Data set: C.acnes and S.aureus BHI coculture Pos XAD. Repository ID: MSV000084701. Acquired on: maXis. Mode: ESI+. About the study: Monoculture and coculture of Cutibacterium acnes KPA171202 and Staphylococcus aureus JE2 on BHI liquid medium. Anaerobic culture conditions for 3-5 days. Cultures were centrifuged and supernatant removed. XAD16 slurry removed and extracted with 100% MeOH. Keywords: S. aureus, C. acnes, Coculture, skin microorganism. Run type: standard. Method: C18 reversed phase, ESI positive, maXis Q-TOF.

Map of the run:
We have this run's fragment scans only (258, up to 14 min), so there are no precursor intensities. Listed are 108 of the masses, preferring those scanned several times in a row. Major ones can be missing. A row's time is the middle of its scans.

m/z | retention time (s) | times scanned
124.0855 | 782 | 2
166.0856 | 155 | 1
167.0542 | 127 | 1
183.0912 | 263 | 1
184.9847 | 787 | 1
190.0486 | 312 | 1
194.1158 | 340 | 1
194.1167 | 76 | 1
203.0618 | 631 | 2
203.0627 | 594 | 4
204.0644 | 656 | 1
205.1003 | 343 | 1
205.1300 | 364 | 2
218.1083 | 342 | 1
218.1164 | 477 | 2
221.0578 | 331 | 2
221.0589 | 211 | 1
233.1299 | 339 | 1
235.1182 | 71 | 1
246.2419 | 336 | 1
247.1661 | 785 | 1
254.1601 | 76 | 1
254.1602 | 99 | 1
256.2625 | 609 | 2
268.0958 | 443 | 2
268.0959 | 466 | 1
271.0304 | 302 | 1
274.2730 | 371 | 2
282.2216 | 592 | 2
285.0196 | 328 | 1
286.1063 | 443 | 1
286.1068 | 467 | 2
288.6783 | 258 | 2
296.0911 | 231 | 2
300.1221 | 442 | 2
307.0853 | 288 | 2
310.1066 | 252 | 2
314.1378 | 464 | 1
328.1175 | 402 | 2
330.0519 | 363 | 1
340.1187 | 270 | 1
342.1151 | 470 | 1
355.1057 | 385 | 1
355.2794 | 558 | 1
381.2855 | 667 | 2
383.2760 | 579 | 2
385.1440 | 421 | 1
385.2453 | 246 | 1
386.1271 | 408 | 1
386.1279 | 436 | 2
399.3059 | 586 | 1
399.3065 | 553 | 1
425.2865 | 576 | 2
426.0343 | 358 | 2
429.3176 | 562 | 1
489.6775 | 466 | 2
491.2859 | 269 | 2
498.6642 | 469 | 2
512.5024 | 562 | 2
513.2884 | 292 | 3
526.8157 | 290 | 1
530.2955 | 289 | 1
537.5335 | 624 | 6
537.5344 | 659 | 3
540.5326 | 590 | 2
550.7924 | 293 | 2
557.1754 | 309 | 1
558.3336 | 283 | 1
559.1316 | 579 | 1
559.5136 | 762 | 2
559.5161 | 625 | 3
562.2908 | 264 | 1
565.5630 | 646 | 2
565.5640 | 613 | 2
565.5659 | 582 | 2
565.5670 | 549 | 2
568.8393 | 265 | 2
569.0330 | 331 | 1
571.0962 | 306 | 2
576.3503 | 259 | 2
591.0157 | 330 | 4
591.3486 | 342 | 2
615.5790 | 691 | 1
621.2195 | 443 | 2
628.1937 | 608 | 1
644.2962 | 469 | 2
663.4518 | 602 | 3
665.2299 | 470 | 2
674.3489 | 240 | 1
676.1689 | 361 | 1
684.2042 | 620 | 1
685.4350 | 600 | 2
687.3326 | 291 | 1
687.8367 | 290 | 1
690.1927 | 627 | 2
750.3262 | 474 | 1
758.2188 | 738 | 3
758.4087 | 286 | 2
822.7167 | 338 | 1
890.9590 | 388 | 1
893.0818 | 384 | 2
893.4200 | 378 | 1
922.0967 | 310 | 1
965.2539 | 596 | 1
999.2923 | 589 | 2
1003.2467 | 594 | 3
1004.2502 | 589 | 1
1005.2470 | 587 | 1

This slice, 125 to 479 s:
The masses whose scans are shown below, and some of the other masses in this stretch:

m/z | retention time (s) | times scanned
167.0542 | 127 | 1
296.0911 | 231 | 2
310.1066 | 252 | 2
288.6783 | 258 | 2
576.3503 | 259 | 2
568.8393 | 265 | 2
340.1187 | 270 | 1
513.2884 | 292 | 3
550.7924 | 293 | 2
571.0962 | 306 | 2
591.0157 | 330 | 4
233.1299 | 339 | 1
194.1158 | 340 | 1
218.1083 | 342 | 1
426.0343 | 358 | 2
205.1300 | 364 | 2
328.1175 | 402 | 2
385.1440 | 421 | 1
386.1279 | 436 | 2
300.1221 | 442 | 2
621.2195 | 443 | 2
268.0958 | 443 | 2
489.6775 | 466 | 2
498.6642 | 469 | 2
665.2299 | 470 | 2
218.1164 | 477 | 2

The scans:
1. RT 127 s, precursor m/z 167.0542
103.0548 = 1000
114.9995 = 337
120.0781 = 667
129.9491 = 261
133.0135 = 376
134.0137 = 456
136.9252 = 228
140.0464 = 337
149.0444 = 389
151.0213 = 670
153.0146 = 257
Tentative composition C5H11O6+. The call may need more than this one scan. Much of the strong signal is not assigned to this ion.

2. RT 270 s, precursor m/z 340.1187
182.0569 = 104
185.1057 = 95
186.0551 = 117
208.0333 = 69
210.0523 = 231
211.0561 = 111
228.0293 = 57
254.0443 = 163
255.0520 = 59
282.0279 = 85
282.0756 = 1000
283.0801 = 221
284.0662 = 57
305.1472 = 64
Tentative composition C19H18NO5+. (p = 0.73).
Peaks:
m/z 182.0569 C9H10O4+•
m/z 186.0551 C11H8NO2+ (C8H10O3 lost)
m/z 210.0523 C10H10O5+•
m/z 254.0443 C14H8NO4+ (C5H10O lost)
m/z 282.0756 C16H12NO4+ (C3H6O lost)

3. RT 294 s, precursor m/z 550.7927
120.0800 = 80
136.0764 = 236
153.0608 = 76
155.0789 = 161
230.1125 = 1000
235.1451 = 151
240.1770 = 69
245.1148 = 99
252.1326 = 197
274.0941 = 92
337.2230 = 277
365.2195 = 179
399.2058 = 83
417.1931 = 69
Fragments with one fitting formula: 120.0800 C8H10N+. No formula scored well. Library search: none.

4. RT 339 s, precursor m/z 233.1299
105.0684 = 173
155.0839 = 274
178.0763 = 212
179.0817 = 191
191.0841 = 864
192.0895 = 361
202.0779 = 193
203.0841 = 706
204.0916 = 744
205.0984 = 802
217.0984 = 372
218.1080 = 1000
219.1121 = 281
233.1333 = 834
Losses from the precursor: C2H4 to 205.0984, C3H6 to 191.0841, C6H6 to 155.0839. No formula scored well. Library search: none.

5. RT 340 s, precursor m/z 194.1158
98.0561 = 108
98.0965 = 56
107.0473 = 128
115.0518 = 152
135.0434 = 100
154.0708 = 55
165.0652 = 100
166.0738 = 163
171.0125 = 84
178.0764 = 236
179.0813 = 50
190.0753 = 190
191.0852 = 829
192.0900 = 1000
Losses from the precursor: C3H9N to 135.0434. Fragments with one fitting formula: 98.0965 C6H12N+. No formula scored well. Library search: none.

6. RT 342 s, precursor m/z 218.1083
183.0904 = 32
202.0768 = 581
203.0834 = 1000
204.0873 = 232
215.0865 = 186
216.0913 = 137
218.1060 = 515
Likely metal adduct ion. (p = 0.51)

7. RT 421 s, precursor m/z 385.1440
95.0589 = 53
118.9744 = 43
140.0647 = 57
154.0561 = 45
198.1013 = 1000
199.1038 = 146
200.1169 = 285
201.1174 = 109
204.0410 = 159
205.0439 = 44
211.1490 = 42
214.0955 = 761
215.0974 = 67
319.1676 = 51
Ion C18H21N6O2S+, likely [M+H]+ of C18H20N6O2S; structure open.

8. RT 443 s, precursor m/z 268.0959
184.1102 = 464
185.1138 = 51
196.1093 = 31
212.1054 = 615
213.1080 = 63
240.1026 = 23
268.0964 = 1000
Tentative composition C16H14NO3+. May be an in-source fragment. (p = 0.77).
Peaks:
m/z 212.1054 C14H14NO+ (C2O2 lost)
m/z 268.0964 precursor

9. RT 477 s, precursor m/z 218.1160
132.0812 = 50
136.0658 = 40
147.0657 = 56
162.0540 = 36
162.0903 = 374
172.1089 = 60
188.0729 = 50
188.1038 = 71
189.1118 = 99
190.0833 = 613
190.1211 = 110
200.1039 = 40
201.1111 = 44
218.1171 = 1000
Tentative composition C13H16NO2+. The call may need more than this one scan.

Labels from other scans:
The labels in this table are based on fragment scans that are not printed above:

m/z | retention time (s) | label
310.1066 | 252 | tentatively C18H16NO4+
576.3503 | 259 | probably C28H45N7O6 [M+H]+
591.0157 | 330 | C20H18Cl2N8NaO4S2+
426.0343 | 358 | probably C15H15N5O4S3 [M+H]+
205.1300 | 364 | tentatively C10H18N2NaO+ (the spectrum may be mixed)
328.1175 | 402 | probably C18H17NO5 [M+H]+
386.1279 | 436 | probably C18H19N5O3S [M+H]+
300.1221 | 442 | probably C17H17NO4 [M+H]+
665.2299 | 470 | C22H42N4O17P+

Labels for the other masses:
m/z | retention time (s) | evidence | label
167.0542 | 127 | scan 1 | tentatively C5H11O6+ (the spectrum may be mixed)
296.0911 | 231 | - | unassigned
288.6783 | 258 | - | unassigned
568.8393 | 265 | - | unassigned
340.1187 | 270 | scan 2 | tentatively C19H18NO5+
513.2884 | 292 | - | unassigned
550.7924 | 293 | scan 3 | unassigned
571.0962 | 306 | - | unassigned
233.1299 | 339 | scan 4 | unassigned
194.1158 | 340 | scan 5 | unassigned
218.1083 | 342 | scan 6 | probably a metal adduct ion
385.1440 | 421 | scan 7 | probably C18H20N6O2S [M+H]+
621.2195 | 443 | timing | probably [2M+Na]+ of the molecule that gives 300.1221 (C17H17NO4)
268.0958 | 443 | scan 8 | tentatively C16H14NO3+
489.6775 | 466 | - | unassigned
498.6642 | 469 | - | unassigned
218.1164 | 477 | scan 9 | tentatively C13H16NO2+

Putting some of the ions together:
- At 442 s, 2 masses probably come from one molecule, C17H17NO4: 300.1221 [M+H]+ and 621.2195 [2M+Na]+.